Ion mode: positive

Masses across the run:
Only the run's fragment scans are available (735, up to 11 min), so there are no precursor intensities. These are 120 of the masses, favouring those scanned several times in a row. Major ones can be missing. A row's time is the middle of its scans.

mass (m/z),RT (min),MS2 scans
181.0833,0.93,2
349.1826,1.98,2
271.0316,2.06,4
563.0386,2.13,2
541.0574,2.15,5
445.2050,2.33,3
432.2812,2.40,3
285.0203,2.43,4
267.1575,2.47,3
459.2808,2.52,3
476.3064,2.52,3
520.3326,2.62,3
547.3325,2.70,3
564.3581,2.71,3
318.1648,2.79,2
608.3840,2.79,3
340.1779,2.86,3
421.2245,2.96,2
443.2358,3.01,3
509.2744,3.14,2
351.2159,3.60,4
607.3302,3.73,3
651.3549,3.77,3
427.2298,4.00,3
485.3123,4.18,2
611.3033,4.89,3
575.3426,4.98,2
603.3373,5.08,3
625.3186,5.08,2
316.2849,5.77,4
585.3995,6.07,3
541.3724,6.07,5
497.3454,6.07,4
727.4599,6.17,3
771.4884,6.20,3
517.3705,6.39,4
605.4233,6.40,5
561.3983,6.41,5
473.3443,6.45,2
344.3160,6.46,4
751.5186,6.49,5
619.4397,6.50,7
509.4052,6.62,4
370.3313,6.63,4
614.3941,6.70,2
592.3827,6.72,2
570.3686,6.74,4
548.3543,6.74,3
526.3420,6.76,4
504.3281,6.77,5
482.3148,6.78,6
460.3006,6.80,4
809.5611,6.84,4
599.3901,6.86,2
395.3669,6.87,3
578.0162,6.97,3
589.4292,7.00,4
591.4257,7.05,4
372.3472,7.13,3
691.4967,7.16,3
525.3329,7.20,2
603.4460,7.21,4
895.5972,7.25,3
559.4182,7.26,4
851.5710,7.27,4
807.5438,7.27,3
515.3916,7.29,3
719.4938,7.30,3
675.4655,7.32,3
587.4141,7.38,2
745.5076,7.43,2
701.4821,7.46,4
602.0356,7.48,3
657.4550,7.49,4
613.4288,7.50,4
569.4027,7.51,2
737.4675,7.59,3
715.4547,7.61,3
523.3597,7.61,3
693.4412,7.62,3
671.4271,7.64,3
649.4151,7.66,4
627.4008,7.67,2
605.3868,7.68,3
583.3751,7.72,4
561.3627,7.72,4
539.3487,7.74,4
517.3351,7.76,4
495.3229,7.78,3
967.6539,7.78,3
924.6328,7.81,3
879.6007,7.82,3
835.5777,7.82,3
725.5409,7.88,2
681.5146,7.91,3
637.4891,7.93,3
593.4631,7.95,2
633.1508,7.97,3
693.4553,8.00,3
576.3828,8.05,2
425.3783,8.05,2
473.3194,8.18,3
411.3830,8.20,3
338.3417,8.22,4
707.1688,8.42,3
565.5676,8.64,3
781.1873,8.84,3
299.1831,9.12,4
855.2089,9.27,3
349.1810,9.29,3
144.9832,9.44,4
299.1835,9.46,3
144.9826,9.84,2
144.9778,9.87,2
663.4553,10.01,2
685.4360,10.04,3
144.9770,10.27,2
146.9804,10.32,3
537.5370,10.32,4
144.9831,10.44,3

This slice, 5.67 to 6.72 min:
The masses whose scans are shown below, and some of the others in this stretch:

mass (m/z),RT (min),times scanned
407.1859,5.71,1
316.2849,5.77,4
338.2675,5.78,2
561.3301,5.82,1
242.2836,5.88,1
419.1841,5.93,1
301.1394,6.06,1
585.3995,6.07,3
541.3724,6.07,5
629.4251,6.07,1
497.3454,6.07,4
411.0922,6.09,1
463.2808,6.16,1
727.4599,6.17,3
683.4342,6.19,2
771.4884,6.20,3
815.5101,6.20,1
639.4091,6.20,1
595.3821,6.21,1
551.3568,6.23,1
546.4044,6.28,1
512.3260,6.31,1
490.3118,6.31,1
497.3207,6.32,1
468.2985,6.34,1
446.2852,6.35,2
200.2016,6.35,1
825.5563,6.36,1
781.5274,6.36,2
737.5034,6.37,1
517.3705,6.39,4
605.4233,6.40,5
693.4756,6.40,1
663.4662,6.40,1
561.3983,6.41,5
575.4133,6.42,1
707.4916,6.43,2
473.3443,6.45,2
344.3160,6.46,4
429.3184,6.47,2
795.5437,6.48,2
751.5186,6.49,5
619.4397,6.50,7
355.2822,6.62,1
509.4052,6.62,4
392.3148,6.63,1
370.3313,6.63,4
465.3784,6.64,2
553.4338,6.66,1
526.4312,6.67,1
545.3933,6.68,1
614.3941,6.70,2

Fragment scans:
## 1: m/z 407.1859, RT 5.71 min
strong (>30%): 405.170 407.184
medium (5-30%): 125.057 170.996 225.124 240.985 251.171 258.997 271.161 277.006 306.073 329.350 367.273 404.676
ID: No confident formula. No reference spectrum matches.

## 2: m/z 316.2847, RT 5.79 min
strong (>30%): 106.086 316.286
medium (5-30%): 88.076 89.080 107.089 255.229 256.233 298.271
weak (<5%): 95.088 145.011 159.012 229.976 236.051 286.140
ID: Likely formula C18H37NO3 ([M+H]+, ion C18H38NO3+). A better scan would help confirm this.
Annotated peaks: 88.076 C4H10NO+ | 106.086 C4H12NO2+ | 316.286 C18H38NO3+ (precursor)

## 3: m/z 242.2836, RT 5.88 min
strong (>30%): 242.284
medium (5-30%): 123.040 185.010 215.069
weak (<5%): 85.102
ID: Best ion formula, uncertain: C16H36N+.

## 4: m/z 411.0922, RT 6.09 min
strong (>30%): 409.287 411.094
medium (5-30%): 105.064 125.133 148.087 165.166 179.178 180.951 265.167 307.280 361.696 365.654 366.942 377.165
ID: Best ion formula, uncertain: C20H15F3N2NaO3+. This ion alone may not settle the call.

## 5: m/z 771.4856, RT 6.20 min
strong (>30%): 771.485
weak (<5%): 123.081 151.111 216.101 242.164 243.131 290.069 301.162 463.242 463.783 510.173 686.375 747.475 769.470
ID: Best ion formula, uncertain: C41H71O13+. A better scan would help confirm this.

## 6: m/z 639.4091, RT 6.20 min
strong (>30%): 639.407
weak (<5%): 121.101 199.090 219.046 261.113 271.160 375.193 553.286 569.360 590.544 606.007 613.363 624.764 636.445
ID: Best ion formula, uncertain: C33H60NaO10+. A better scan would help confirm this.

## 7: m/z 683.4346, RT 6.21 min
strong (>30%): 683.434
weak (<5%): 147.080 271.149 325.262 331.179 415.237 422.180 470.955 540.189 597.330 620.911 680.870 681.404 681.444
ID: Best ion formula, uncertain: C37H63O11+. A better scan would help confirm this.

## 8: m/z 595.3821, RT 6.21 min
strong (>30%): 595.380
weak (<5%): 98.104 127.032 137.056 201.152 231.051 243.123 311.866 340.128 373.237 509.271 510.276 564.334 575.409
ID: Best ion formula, uncertain: C33H55O9+. A better scan would help confirm this.

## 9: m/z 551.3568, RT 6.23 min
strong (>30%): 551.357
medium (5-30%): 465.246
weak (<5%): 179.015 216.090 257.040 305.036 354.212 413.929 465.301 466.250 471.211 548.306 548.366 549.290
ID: Best ion formula, uncertain: C29H52NaO8+. This ion alone may not settle the call.

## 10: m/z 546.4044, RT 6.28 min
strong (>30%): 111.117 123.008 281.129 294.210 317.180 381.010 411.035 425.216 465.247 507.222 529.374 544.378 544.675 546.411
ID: Fragments with one fitting formula: 111.117 C8H15+. No confident formula. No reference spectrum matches.

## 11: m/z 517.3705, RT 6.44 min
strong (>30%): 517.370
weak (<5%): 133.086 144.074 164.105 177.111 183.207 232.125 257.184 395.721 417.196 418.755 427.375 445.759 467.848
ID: Best ion formula, uncertain: C26H54NaO8+. A better scan would help confirm this.

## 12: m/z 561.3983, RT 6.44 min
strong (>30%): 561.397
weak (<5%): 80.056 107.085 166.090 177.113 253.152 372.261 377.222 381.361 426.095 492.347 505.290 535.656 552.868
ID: Best ion formula, uncertain: C28H58NaO9+. A better scan would help confirm this.

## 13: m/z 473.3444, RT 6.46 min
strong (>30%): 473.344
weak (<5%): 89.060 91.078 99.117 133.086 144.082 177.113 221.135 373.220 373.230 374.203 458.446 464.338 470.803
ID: Best ion formula, uncertain: C24H50NaO7+. A better scan would help confirm this.

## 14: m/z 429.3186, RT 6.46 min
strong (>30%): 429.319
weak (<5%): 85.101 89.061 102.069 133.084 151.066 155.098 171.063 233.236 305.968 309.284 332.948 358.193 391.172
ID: Best ion formula, uncertain: C22H46NaO6+. A better scan would help confirm this.

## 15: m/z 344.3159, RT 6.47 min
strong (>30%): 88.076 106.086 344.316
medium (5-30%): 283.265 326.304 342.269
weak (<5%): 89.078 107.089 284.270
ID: Likely N,N-bis(2-hydroxyethyl)hexadecanamide, CCCCCCCCCCCCCCCC(=O)N(CCO)CCO or a close isomer (C20H41NO3, [M+H]+).
Annotated peaks: 88.076 C4H10NO+ | 106.086 C4H12NO2+ | 326.304 C20H40NO2+ (loss of H2O) | 344.316 C20H42NO3+ (precursor)

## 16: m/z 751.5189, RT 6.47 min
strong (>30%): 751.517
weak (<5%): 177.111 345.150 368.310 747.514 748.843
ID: Best ion formula, uncertain: C43H77O6P2+. A better scan would help confirm this.

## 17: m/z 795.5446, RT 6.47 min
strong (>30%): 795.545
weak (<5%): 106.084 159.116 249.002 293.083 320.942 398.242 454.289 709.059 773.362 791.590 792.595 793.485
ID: Best ion formula, uncertain: C39H80NaO14+. This ion alone may not settle the call.

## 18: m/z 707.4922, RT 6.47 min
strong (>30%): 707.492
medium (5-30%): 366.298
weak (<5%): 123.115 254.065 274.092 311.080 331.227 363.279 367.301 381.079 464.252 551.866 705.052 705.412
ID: Best ion formula, uncertain: C46H69NaO2P+. A better scan would help confirm this.

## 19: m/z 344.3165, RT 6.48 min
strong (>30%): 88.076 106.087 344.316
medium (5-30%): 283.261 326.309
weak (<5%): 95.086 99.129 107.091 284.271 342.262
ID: Likely N,N-bis(2-hydroxyethyl)hexadecanamide, CCCCCCCCCCCCCCCC(=O)N(CCO)CCO or a close isomer (C20H41NO3, [M+H]+).
Annotated peaks: 88.076 C4H10NO+ | 106.087 C4H12NO2+ | 344.316 C20H42NO3+ (precursor)

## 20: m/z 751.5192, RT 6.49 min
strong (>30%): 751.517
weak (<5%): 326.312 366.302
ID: Best ion formula, uncertain: C43H77O6P2+. A better scan would help confirm this.

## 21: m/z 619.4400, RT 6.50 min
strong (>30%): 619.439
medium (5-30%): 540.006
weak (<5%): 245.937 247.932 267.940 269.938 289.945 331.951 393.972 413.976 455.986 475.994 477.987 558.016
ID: Best ion formula, uncertain: C31H64NaO10+. This ion alone may not settle the call.

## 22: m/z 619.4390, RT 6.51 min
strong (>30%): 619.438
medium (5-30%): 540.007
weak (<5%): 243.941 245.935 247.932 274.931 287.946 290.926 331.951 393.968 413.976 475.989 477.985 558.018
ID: Best ion formula, uncertain: C31H64NaO10+. This ion alone may not settle the call.

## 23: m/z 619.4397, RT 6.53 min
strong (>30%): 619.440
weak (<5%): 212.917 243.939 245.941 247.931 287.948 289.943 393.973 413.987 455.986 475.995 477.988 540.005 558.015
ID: Best ion formula, uncertain: C31H64NaO10+. This ion alone may not settle the call.

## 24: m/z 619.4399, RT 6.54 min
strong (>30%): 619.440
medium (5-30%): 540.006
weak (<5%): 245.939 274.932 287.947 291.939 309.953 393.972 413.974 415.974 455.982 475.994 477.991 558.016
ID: Ion formula C31H64NaO10+; adduct and structure open. This ion alone may not settle the call.

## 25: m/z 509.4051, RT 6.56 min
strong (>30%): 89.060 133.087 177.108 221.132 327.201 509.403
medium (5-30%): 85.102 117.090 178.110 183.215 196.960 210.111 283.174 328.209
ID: Best ion formula, uncertain: C27H57O8+.
Possible structures for C27H56O8 [M+H]+ (probability): CCCCCCCOCCOCCOCCOCCOCCOCCOCCOCCCCCC 0.05 | CCCCCCCCCCCCCOCCOCCOCCOCCOCCOCCOCCO 0.05 | CCCCCCCCC(CCCC)OCCOCCOCCOCCOCCOCCOCCO 0.04 | CCCCCCCCCCCCC(COCCOCCOCCOCCOCCOCCO)OC 0.04 | CCCCCCCC(CCCCC)OCCOCCOCCOCCOCCOCCOCCO 0.04 | not listed 0.78
Annotated peaks: 85.102 C6H13+ | 117.090 C6H13O2+ | 283.174 C12H27O7+ | 327.201 C14H31O8+ | 509.403 C27H57O8+ (precursor)

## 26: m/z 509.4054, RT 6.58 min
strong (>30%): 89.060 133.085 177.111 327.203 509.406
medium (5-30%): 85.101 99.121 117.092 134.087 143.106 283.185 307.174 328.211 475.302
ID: Best ion formula, uncertain: C27H57O8+. A better scan would help confirm this.

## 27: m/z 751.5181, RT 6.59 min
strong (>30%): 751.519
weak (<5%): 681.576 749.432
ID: Ion formula C37H76NaO13+; adduct and structure open. This ion alone may not settle the call.

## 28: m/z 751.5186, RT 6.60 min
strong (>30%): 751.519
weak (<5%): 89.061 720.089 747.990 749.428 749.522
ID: Ion formula C37H76NaO13+; adduct and structure open. This ion alone may not settle the call.

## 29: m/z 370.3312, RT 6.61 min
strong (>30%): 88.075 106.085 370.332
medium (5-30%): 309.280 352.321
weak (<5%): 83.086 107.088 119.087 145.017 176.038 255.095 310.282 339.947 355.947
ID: Ion formula C22H44NO3+; adduct and structure open. A better scan would help confirm this.
Annotated peaks: 106.085 C4H12NO2+ | 352.321 C22H42NO2+ (loss of H2O) | 370.332 C22H44NO3+ (precursor)

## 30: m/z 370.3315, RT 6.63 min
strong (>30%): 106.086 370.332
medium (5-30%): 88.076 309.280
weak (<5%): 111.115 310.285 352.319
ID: Probably FA 18:1 amide of diethanolamine, C22H43NO3, as [M+H]+.
Annotated peaks: 88.076 C4H10NO+ | 106.086 C4H12NO2+ | 352.319 C22H42NO2+ (loss of H2O) | 370.332 C22H44NO3+ (precursor)

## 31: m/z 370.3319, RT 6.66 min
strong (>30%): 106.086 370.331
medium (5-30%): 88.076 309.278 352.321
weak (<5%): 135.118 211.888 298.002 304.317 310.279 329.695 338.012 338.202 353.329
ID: Ion formula C22H44NO3+; adduct and structure open. A better scan would help confirm this.
Annotated peaks: 88.076 C4H10NO+ | 106.086 C4H12NO2+ | 309.278 C20H37O2+ (loss of C2H7NO) | 352.321 C22H42NO2+ (loss of H2O) | 370.331 C22H44NO3+ (precursor)

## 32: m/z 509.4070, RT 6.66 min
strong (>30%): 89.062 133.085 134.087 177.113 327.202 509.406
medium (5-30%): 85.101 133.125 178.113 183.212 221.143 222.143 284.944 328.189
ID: Likely formula C27H56O8 ([M+H]+, ion C27H57O8+). A better scan would help confirm this.
Possible structures for C27H56O8 [M+H]+ (probability): CCCCCCCCCCCCCOCCOCCOCCOCCOCCOCCOCCO 0.28 | not listed 0.72
Annotated peaks: 85.101 C6H13+ | 327.202 C14H31O8+ | 509.406 C27H57O8+ (precursor)

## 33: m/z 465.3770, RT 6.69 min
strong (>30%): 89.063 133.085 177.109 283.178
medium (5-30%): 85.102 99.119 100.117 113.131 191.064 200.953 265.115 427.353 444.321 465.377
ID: Best ion formula, uncertain: C25H53O7+. A better scan would help confirm this.

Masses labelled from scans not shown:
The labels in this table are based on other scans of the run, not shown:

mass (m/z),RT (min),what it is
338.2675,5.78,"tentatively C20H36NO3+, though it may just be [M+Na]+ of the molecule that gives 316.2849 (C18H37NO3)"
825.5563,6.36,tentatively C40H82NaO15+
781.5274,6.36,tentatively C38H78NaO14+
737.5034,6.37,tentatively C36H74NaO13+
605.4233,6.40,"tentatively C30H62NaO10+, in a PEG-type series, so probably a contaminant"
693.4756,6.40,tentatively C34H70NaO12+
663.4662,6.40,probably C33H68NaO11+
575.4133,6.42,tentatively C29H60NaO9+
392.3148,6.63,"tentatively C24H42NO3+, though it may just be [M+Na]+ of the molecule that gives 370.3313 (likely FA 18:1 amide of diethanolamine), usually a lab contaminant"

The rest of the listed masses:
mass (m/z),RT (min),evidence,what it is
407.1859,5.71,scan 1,not assigned
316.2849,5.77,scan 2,probably C18H37NO3 [M+H]+
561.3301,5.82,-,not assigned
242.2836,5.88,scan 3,tentatively C16H36N+
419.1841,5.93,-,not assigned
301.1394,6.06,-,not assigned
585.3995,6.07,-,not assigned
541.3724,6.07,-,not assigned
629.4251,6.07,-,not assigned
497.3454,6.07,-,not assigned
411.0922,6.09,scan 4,tentatively C20H15F3N2NaO3+
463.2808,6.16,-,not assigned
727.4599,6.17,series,"probably an ethoxylated polymer, one of a series 44.026 Da apart in neutral mass"
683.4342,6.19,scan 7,"tentatively C37H63O11+, in a PEG-type series, so probably a contaminant"
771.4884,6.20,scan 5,"tentatively C41H71O13+, in a PEG-type series, so probably a contaminant"
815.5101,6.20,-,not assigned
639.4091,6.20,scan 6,"tentatively C33H60NaO10+, in a PEG-type series, so probably a contaminant"
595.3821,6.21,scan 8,"tentatively C33H55O9+, in a PEG-type series, so probably a contaminant"
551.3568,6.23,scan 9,"tentatively C29H52NaO8+, in a PEG-type series, so probably a contaminant"
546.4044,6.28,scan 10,not assigned
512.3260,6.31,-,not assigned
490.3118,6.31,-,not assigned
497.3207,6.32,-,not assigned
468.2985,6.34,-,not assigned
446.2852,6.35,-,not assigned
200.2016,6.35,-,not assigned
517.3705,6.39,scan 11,"tentatively C26H54NaO8+, in a PEG-type series, so probably a contaminant"
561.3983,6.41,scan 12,"tentatively C28H58NaO9+, in a PEG-type series, so probably a contaminant"
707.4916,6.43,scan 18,tentatively C46H69NaO2P+
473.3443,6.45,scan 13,"tentatively C24H50NaO7+, in a PEG-type series, so probably a contaminant"
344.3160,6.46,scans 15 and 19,"likely N,N-bis(2-hydroxyethyl)hexadecanamide or an isomer, C20H41NO3 [M+H]+, usually a lab contaminant"
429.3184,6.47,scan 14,"tentatively C22H46NaO6+, in a PEG-type series, so probably a contaminant"
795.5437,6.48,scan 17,tentatively C39H80NaO14+
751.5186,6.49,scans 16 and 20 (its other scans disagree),tentatively C43H77O6P2+
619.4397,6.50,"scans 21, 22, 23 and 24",tentatively C31H64NaO10+
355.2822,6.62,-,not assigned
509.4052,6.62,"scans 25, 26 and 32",probably C27H56O8 [M+H]+
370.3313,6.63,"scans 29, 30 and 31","likely FA 18:1 amide of diethanolamine, C22H43NO3 [M+H]+, usually a lab contaminant"
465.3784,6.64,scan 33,tentatively C25H53O7+
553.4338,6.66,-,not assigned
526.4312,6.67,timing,probably [M+NH4]+ of the molecule that gives 509.4052 (C27H56O8)
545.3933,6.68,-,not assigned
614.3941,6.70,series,"probably an ethoxylated polymer, one of a series 44.026 Da apart in neutral mass"

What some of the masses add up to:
- At 6.62 min, 2 masses probably come from one molecule, C27H56O8: 509.4052 [M+H]+ and 526.4312 [M+NH4]+.